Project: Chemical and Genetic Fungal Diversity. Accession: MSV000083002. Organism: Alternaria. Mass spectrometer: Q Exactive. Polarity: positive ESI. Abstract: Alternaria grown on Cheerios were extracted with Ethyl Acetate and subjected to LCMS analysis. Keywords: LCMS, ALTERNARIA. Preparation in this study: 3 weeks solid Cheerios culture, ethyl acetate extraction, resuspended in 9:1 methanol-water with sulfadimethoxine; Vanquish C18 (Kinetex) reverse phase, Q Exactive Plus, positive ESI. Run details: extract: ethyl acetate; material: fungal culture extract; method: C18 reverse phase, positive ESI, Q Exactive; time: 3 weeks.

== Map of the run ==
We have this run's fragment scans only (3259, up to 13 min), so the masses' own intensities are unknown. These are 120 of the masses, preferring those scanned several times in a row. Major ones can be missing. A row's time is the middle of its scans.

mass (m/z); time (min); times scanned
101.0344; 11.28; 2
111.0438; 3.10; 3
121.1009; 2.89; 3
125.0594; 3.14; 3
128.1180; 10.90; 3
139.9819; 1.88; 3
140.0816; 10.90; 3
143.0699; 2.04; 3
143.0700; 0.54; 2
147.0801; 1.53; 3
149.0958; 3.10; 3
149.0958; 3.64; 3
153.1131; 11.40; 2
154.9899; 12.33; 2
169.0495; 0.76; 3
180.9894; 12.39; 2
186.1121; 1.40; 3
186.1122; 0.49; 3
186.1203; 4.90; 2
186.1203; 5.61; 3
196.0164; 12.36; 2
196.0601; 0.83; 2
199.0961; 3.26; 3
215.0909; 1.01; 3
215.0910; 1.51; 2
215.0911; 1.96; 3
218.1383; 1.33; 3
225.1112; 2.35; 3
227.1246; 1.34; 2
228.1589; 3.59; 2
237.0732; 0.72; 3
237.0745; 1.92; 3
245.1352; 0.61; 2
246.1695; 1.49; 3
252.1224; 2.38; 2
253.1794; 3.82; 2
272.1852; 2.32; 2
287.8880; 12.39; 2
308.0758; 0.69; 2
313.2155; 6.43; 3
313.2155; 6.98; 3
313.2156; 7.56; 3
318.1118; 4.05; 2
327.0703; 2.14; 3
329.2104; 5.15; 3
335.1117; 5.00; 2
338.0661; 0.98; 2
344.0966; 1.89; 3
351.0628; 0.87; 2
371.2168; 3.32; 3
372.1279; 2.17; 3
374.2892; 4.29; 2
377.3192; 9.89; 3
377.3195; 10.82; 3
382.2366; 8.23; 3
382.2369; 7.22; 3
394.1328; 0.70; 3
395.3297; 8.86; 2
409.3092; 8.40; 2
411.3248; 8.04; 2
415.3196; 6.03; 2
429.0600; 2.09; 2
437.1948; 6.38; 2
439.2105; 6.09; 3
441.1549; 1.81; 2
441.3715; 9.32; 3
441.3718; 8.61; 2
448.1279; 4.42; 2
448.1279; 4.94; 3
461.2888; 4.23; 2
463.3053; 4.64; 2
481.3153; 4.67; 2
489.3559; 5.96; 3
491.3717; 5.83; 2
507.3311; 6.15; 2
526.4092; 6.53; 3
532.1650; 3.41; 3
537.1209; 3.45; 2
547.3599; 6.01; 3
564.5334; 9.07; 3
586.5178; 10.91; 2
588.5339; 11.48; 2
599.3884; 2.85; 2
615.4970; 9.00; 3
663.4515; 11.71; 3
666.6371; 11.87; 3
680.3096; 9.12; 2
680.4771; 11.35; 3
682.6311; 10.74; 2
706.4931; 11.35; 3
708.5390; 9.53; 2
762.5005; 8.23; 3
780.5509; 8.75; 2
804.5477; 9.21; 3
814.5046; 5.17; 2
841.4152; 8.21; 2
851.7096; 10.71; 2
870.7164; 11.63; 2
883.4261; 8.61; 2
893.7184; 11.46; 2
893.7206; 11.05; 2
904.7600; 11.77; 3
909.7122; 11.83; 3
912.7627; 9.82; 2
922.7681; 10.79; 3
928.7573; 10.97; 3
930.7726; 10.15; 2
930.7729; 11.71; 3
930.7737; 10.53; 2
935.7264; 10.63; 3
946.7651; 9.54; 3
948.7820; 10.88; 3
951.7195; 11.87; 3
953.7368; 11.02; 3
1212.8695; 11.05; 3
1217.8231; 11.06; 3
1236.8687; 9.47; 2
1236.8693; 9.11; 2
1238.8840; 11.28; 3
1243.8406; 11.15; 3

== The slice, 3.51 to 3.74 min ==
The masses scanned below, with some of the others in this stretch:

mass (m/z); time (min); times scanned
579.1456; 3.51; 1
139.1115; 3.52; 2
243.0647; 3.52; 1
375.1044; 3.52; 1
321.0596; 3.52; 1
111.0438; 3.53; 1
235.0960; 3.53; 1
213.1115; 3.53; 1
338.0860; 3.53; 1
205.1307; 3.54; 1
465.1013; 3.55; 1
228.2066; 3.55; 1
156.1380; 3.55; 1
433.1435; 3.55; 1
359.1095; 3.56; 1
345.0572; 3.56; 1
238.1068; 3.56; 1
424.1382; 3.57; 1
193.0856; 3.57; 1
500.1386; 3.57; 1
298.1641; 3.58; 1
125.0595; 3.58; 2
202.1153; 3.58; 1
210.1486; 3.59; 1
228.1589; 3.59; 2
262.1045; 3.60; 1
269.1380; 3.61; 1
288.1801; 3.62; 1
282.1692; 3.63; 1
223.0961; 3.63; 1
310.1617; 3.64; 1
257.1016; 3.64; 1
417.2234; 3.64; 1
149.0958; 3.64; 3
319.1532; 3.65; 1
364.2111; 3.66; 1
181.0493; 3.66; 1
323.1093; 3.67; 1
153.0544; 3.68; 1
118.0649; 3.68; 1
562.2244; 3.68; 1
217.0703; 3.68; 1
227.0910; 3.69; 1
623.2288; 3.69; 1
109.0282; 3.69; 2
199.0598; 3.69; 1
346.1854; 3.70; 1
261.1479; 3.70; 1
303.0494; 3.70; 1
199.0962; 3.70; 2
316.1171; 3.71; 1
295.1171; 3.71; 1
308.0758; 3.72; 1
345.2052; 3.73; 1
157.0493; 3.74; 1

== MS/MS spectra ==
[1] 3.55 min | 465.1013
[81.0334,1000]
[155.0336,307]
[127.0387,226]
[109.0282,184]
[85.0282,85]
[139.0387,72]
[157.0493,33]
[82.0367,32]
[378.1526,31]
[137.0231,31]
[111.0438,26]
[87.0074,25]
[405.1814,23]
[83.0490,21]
Assigned product ions: 155.0336 C7H7O4+, 127.0387 C6H7O3+, 81.0334 C5H5O+. Ion formula probably C21H21O12+. Confidence 0.56.

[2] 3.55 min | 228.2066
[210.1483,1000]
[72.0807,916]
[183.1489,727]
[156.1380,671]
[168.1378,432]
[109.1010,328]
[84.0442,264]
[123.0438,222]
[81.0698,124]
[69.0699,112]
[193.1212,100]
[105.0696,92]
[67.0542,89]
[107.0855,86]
The ion is C12H26N3O+. This scan alone may not settle the call. Confidence 0.94.

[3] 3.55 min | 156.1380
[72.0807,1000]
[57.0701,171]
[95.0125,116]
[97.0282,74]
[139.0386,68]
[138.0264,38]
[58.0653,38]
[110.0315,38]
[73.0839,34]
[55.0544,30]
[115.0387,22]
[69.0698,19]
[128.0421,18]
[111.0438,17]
Assigned ions: 72.0807 C4H10N+, 57.0701 C4H9+. The ion is C9H18NO+. Confidence 1.00.
Possible structures (probability): Imagabalin, CCCC(C)CC(N)CC(=O)O as [M+H-H2O]+: 0.22; 5-amino-2,6-dimethylhept-2-en-4-one, CC(C)=CC(=O)C(N)C(C)C as [M+H]+: 0.09; 5-amino-2-methyloct-2-en-4-one, CCCC(N)C(=O)C=C(C)C as [M+H]+: 0.04; something else: 0.65

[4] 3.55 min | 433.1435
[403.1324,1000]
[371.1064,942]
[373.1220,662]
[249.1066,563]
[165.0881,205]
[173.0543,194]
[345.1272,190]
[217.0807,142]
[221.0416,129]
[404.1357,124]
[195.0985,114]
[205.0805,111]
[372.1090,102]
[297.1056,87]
Losses from the precursor: CH2O to 403.1324, C2H4O2 to 373.1220.

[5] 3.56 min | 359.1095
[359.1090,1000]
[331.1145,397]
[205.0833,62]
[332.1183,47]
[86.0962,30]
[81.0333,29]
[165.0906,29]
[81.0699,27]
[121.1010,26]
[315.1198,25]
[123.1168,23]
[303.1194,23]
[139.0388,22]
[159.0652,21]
Peaks explained: 331.1145 C16H20NaO6+, 205.0833 C10H14NaO3+. Likely formula C17H20O7 ([M+Na]+, ion C17H20NaO7+). Confidence 0.76.

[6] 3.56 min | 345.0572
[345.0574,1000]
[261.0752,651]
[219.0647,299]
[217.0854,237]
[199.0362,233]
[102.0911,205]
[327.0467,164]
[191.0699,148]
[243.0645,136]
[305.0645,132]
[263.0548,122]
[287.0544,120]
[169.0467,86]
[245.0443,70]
Ion formula probably C15H14NaO8+. This scan alone may not settle the call. Confidence 0.79.
Possible structures for C15H14O8 [M+Na]+ (probability): COc1cc(O)c(C(=O)O)c(C2=CC(=O)OC2(C)CC(=O)O)c1: 0.19; Altenuic acid IV, COc1cc(O)c(C(=O)O)c(C(=CC(=O)O)C(C)=CC(=O)O)c1: 0.09; something else: 0.72

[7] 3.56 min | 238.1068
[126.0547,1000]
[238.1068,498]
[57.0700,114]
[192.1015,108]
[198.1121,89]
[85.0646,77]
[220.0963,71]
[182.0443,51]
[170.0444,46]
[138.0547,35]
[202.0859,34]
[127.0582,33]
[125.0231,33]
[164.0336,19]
Assigned product ions: 126.0547 C6H8NO2+, 57.0700 C4H9+. Likely formula C12H15NO4 ([M+H]+, ion C12H16NO4+). Confidence 0.87.
Possible structures for C12H15NO4 [M+H]+ (probability): CC1=CC(=O)C2(OC2C(=O)CC(C)C)C(=O)N1: 0.41; Fruit rot toxin A, CCC(C)C(=O)C1OC12C(=O)C=C(C)N=C2O: 0.14; Isoflavipucine, Cc1cc2c(c(O)n1)OC(C(=O)CC(C)C)O2: 0.08; something else: 0.37

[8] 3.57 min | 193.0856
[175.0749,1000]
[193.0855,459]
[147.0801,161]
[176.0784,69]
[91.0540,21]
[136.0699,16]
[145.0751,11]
Fragment formulas: 175.0749 C11H11O2+, 147.0801 C10H11O+. Likely formula C11H12O3 ([M+H]+, ion C11H13O3+). Confidence 0.99.
Possible structures for C11H12O3 [M+H]+ (probability): 5-Methylmellein, Cc1ccc(O)c2c1CC(C)OC2=O: 0.13; 8-methoxy-3-methyl-3,4-dihydro-1H-2-benzopyran-1-one, COc1cccc2c1C(=O)OC(C)C2: 0.13; 8-hydroxy-3,7-dimethyl-3,4-dihydroisochromen-1-one, Cc1ccc2c(c1O)C(=O)OC(C)C2: 0.05; 8-hydroxy-3,6-dimethyl-3,4-dihydroisochromen-1-one, Cc1cc(O)c2c(c1)CC(C)OC2=O: 0.05; something else: 0.64

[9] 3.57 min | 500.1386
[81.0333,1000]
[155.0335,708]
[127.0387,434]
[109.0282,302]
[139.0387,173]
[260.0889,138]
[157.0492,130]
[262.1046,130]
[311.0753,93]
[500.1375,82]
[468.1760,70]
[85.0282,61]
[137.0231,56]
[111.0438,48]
Peaks explained: 155.0335 C7H7O4+, 127.0387 C6H7O3+, 81.0333 C5H5O+. Likely formula C21H22O13 ([M+NH4]+, ion C21H26NO13+). Confidence 0.94.

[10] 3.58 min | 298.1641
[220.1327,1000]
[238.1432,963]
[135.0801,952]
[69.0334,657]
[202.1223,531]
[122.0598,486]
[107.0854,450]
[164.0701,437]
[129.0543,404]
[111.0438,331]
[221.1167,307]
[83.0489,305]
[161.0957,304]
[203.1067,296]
Fragments: 238.1432 C13H20NO3+, 220.1327 C13H18NO2+, 202.1223 C13H16NO+, 135.0801 C9H11O+, 122.0598 C7H8NO+, 69.0334 C4H5O+. The ion is C15H24NO5+. Confidence 1.00.

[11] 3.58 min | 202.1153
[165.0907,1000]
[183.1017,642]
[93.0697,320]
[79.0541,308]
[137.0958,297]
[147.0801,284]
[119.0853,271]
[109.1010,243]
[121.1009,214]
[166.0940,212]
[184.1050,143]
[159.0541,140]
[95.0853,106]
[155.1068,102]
Likely formula C10H16O4 ([M+H]+, ion C10H17O4+). What was isolated is the M+1 isotope of that ion. Confidence 0.86.

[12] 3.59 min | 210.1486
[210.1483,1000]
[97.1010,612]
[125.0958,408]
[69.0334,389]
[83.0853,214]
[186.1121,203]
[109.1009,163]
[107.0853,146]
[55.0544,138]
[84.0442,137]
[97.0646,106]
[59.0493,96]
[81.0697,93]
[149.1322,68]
Fragments: 125.0958 C8H13O+, 97.1010 C7H13+, 69.0334 C4H5O+. Ion formula probably C12H20NO2+. Confidence 0.78.

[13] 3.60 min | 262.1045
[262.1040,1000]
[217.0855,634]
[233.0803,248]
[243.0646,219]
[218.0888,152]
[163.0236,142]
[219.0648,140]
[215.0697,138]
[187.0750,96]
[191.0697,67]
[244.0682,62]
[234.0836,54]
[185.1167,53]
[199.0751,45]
Assigned ions: 191.0697 C11H11O3+, 187.0750 C12H11O2+, 185.1167 C10H17O3+. Likely formula C12H17NO4 ([M+Na]+, ion C12H17NNaO4+).

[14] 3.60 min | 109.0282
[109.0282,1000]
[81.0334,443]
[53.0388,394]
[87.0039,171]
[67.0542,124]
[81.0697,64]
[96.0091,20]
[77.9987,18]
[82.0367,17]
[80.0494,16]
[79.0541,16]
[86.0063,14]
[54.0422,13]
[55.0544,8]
[M+H-H2O]+ of C6H6O3; a weak lead is 5-Hydroxymethyl-2-furancarboxaldehyde, O=Cc1ccc(CO)o1 or something close to it. Confidence 0.55.
Possible structures (probability): 5-Hydroxymethyl-2-furancarboxaldehyde, O=Cc1ccc(CO)o1 as [M+H-H2O]+: 0.27; 1,4-benzoquinone, O=C1C=CC(=O)C=C1 as [M+H]+: 0.04; something else: 0.69

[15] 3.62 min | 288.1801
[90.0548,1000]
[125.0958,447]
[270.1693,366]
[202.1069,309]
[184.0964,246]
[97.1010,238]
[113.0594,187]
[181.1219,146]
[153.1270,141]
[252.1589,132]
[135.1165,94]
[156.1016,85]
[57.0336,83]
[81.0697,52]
Assigned product ions: 270.1693 C14H24NO4+, 202.1069 C9H16NO4+, 125.0958 C8H13O+, 90.0548 C3H8NO2+. Likely formula C14H25NO5 ([M+H]+, ion C14H26NO5+). Confidence 0.96.

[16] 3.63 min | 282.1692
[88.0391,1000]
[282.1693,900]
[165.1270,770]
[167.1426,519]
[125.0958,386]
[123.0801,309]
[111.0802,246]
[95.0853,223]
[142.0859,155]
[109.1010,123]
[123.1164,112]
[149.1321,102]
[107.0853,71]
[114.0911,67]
Assigned ions: 165.1270 C11H17O+, 88.0391 C3H6NO2+. The ion is C15H24NO4+. Confidence 0.99. Class: Carboxylic acids and derivatives.

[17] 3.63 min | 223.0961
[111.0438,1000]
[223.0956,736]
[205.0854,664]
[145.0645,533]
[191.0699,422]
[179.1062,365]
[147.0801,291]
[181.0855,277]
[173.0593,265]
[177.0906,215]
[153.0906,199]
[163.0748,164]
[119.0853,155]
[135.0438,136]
Peaks explained: 205.0854 C12H13O3+, 145.0645 C10H9O+, 111.0438 C6H7O2+. The ion is C12H15O4+. Confidence 1.00.

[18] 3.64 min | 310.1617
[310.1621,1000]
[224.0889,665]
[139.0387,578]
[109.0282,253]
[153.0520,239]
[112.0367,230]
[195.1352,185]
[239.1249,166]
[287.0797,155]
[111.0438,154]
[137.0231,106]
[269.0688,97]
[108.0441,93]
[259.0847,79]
Elutes with scan 15, and the two masses fit one molecule, C14H25NO5, as [M+H]+ there and [M+Na]+ here. That would make the ion C14H25NNaO5+.

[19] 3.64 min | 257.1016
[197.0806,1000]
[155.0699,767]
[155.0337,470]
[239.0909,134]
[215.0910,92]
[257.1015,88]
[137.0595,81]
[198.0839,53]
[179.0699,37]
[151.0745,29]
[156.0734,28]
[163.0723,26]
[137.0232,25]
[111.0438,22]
Peaks explained: 197.0806 C10H13O4+, 155.0699 C8H11O3+, 155.0337 C7H7O4+. Likely formula C12H16O6 ([M+H]+, ion C12H17O6+). Confidence 0.86.

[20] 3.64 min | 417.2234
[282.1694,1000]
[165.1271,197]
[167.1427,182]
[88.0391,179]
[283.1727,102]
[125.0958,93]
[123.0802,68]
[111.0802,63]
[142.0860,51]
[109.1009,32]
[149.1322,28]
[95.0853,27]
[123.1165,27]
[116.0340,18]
Ion formula probably C22H34NaO6+. This scan alone may not settle the call. Much of the strong signal is not assigned to this ion.

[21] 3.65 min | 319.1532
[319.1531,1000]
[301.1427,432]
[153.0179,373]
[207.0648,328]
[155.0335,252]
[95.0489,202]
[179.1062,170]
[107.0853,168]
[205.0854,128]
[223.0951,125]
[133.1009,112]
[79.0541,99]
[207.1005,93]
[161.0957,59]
Fragments: 301.1427 C18H21O4+, 207.0648 C11H11O4+, 153.0179 C7H5O4+. The ion is C18H23O5+. Confidence 1.00.

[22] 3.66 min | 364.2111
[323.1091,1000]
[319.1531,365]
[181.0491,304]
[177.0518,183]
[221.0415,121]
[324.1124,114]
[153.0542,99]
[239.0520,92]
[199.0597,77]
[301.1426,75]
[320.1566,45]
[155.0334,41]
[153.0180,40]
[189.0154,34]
Peaks explained: 319.1531 C18H23O5+, 301.1426 C18H21O4+, 199.0597 C9H11O5+, 181.0491 C9H9O4+, 155.0334 C7H7O4+, 153.0542 C8H9O3+. Ion formula probably C20H30NO5+. Much of the strong signal is not assigned to this ion.

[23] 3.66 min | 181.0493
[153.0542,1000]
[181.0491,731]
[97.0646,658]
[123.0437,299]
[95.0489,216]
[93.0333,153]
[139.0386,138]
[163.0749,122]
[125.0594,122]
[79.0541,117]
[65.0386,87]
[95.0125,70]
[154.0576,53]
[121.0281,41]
Peaks explained: 153.0542 C8H9O3+, 97.0646 C6H9O+. The ion is C9H9O4+. Confidence 1.00.

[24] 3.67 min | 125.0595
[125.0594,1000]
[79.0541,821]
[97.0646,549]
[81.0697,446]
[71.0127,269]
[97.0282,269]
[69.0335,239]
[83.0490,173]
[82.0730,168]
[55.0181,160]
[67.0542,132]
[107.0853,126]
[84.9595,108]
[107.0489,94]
Assigned ions: 97.0646 C6H9O+, 81.0697 C6H9+, 79.0541 C6H7+, 71.0127 C3H3O2+. The ion is C7H9O2+. Confidence 0.99.

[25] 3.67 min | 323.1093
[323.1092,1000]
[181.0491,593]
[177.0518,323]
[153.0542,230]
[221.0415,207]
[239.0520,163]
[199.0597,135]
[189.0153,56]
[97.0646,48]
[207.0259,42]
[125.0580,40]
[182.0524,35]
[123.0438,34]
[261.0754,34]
Assigned product ions: 181.0491 C9H9O4+, 177.0518 C8H10NaO3+. Likely formula C14H20O7 ([M+Na]+, ion C14H20NaO7+). Confidence 0.93.

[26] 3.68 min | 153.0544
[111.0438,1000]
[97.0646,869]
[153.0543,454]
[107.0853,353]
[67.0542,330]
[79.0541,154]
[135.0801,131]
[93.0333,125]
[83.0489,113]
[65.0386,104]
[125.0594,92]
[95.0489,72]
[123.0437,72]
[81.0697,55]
Fragments: 111.0438 C6H7O2+, 97.0646 C6H9O+, 79.0541 C6H7+, 67.0542 C5H7+. The ion is C8H9O3+. Confidence 1.00.

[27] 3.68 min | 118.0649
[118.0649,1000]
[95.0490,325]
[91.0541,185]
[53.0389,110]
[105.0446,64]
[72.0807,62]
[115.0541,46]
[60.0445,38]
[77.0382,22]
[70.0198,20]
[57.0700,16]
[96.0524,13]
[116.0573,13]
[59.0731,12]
The ion is C8H8N+. This scan alone may not settle the call.

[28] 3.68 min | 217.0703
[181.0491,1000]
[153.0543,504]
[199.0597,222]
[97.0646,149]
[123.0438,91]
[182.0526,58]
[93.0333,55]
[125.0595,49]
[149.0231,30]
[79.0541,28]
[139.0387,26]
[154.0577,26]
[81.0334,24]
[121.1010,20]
Assigned ions: 199.0597 C9H11O5+, 181.0491 C9H9O4+, 153.0543 C8H9O3+. Likely formula C9H12O6 ([M+H]+, ion C9H13O6+). Confidence 0.98.

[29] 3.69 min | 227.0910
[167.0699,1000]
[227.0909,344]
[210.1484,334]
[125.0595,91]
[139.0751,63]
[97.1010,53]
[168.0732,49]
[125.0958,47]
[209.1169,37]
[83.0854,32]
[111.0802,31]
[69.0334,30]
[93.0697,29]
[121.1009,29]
Assigned product ions: 167.0699 C9H11O3+, 139.0751 C8H11O2+, 125.0595 C7H9O2+. Likely formula C11H14O5 ([M+H]+, ion C11H15O5+). Confidence 0.99.
Possible structures for C11H14O5 [M+H]+ (probability): Papyracillic acid A, C=C1C(C)C(C)(O)OC12OC(=O)C=C2OC: 0.10; CCC(OC(C)=O)c1cc(OC)cc(=O)o1 (in silico): 0.05; COc1cc(CC(C)OC(C)=O)oc(=O)c1 (in silico): 0.04; something else: 0.81

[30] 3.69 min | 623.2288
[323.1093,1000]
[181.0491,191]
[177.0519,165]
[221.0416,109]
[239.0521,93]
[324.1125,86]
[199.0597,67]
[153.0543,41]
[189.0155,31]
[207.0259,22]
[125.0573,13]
Comes out with scan 25, and together they fit one molecule, C14H20O7, as [M+Na]+ there and [2M+Na]+ here. So this ion is probably C28H40NaO14+.

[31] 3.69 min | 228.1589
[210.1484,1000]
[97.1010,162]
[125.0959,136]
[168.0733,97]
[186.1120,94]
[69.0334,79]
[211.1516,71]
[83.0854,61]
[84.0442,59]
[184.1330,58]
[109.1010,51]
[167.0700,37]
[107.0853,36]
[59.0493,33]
Peaks explained: 210.1484 C12H20NO2+, 186.1120 C9H16NO3+, 125.0959 C8H13O+, 97.1010 C7H13+. Likely formula C12H21NO3 ([M+H]+, ion C12H22NO3+). Confidence 0.76.

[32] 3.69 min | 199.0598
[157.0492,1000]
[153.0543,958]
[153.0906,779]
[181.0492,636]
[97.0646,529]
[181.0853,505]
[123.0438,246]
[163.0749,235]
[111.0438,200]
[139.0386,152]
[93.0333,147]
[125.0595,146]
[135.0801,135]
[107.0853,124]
Appears at about the same time as scan 28, and the two masses fit one molecule, C9H12O6, as [M+H]+ there and [M+H-H2O]+ here. So this ion is probably C9H11O5+.

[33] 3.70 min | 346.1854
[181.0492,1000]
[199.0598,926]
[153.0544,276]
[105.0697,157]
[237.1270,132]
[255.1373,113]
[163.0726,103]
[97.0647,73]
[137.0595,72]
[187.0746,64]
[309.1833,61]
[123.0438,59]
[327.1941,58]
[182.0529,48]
Assigned ions: 199.0598 C9H11O5+, 181.0492 C9H9O4+, 153.0544 C8H9O3+, 137.0595 C8H9O2+, 105.0697 C8H9+, 97.0647 C6H9O+. Likely formula C16H24O7 ([M+NH4]+, ion C16H28NO7+). Confidence 0.73.

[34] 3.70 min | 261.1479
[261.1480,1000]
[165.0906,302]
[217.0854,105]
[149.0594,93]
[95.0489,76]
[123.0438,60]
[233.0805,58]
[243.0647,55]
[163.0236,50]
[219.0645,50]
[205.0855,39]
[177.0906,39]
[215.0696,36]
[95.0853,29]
Fragment formulas: 217.0854 C13H13O3+, 165.0906 C10H13O2+, 149.0594 C9H9O2+. The ion is C16H21O3+. Confidence 0.99.

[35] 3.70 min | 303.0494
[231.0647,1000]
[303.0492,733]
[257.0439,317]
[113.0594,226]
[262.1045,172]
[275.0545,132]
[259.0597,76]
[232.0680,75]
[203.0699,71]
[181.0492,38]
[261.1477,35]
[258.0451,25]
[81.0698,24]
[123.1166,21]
Fragments: 275.0545 C14H11O6+, 257.0439 C14H9O5+, 231.0647 C13H11O4+. The ion is C15H11O7+. Confidence 1.00.

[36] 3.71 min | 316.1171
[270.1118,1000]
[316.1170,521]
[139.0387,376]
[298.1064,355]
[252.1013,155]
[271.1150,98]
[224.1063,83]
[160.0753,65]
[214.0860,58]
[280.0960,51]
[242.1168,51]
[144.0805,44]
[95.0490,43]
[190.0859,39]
Peaks explained: 270.1118 C16H16NO3+, 139.0387 C7H7O3+. Likely formula C17H17NO5 ([M+H]+, ion C17H18NO5+). Confidence 0.91.

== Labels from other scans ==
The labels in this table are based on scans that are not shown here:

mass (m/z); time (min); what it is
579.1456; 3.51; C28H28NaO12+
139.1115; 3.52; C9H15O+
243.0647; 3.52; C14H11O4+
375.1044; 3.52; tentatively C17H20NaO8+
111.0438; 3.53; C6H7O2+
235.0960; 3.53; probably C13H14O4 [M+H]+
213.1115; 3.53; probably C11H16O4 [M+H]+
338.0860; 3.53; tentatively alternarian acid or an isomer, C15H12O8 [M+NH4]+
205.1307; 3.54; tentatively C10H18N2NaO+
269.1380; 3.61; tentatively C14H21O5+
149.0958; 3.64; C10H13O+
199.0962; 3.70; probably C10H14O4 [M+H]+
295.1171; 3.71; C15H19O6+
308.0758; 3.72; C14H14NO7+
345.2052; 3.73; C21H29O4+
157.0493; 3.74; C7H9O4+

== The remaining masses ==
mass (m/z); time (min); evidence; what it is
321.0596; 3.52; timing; probably [M+H]+ of the molecule that gives 338.0860 (tentatively alternarian acid or an isomer)
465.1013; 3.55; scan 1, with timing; probably [M+H-H2O]+ of the molecule that gives 500.1386 (C21H22O13)
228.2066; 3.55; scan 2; probably C12H26N3O+
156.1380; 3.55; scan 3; C9H18NO+
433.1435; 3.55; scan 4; unlabelled
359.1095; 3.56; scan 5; probably C17H20O7 [M+Na]+
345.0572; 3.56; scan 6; tentatively C15H14NaO8+
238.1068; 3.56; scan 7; probably C12H15NO4 [M+H]+
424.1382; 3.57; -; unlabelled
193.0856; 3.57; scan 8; probably C11H12O3 [M+H]+
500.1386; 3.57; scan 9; probably C21H22O13 [M+NH4]+
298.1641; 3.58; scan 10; C15H24NO5+
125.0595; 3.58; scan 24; C7H9O2+
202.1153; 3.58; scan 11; perhaps an isotope peak of C10H17O4+
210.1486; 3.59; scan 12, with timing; probably [M+H-H2O]+ of the molecule that gives 228.1589 (C12H21NO3)
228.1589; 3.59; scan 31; probably C12H21NO3 [M+H]+
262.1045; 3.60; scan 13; probably C12H17NO4 [M+Na]+
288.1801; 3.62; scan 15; probably C14H25NO5 [M+H]+
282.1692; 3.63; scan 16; C15H24NO4+
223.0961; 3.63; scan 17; C12H15O4+
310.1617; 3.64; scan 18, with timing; probably [M+Na]+ of the molecule that gives 288.1801 (C14H25NO5)
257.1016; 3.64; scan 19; probably C12H16O6 [M+H]+
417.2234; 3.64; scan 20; tentatively C22H34NaO6+ (the spectrum may be mixed)
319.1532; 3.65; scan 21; C18H23O5+
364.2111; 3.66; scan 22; tentatively C20H30NO5+ (the spectrum may be mixed)
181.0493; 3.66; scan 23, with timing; probably [M+H-2H2O]+ of the molecule that gives 217.0703 (C9H12O6)
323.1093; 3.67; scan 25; probably C14H20O7 [M+Na]+
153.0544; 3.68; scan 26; C8H9O3+
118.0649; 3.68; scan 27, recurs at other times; probably C8H8N+ (perhaps background, or a peak's tail)
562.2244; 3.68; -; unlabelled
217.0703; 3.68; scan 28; probably C9H12O6 [M+H]+
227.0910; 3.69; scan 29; probably C11H14O5 [M+H]+
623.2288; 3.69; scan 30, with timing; probably [2M+Na]+ of the molecule that gives 323.1093 (C14H20O7)
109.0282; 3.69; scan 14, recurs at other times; tentatively 5-Hydroxymethyl-2-furancarboxaldehyde or an isomer, C6H6O3 [M+H-H2O]+ (perhaps background, or a peak's tail)
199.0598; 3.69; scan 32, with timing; probably [M+H-H2O]+ of the molecule that gives 217.0703 (C9H12O6)
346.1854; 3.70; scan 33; probably C16H24O7 [M+NH4]+
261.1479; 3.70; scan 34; C16H21O3+
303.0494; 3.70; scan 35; C15H11O7+
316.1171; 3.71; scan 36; probably C17H17NO5 [M+H]+

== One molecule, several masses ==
- At 3.53 min, 2 masses probably come from one molecule, tentatively alternarian acid or an isomer (C15H12O8): 338.0860 [M+NH4]+ and 321.0596 [M+H]+.
- At 3.57 min, 2 masses probably come from one molecule, C21H22O13: 500.1386 [M+NH4]+ and 465.1013 [M+H-H2O]+.
- At 3.59 min, 2 masses probably come from one molecule, C12H21NO3: 228.1589 [M+H]+ and 210.1486 [M+H-H2O]+.
- At 3.62 min, 2 masses probably come from one molecule, C14H25NO5: 288.1801 [M+H]+ and 310.1617 [M+Na]+.
- At 3.67 min, 2 masses probably come from one molecule, C14H20O7: 323.1093 [M+Na]+ and 623.2288 [2M+Na]+.
- At 3.68 min, 3 masses probably come from one molecule, C9H12O6: 217.0703 [M+H]+, 199.0598 [M+H-H2O]+ and 181.0493 [M+H-2H2O]+.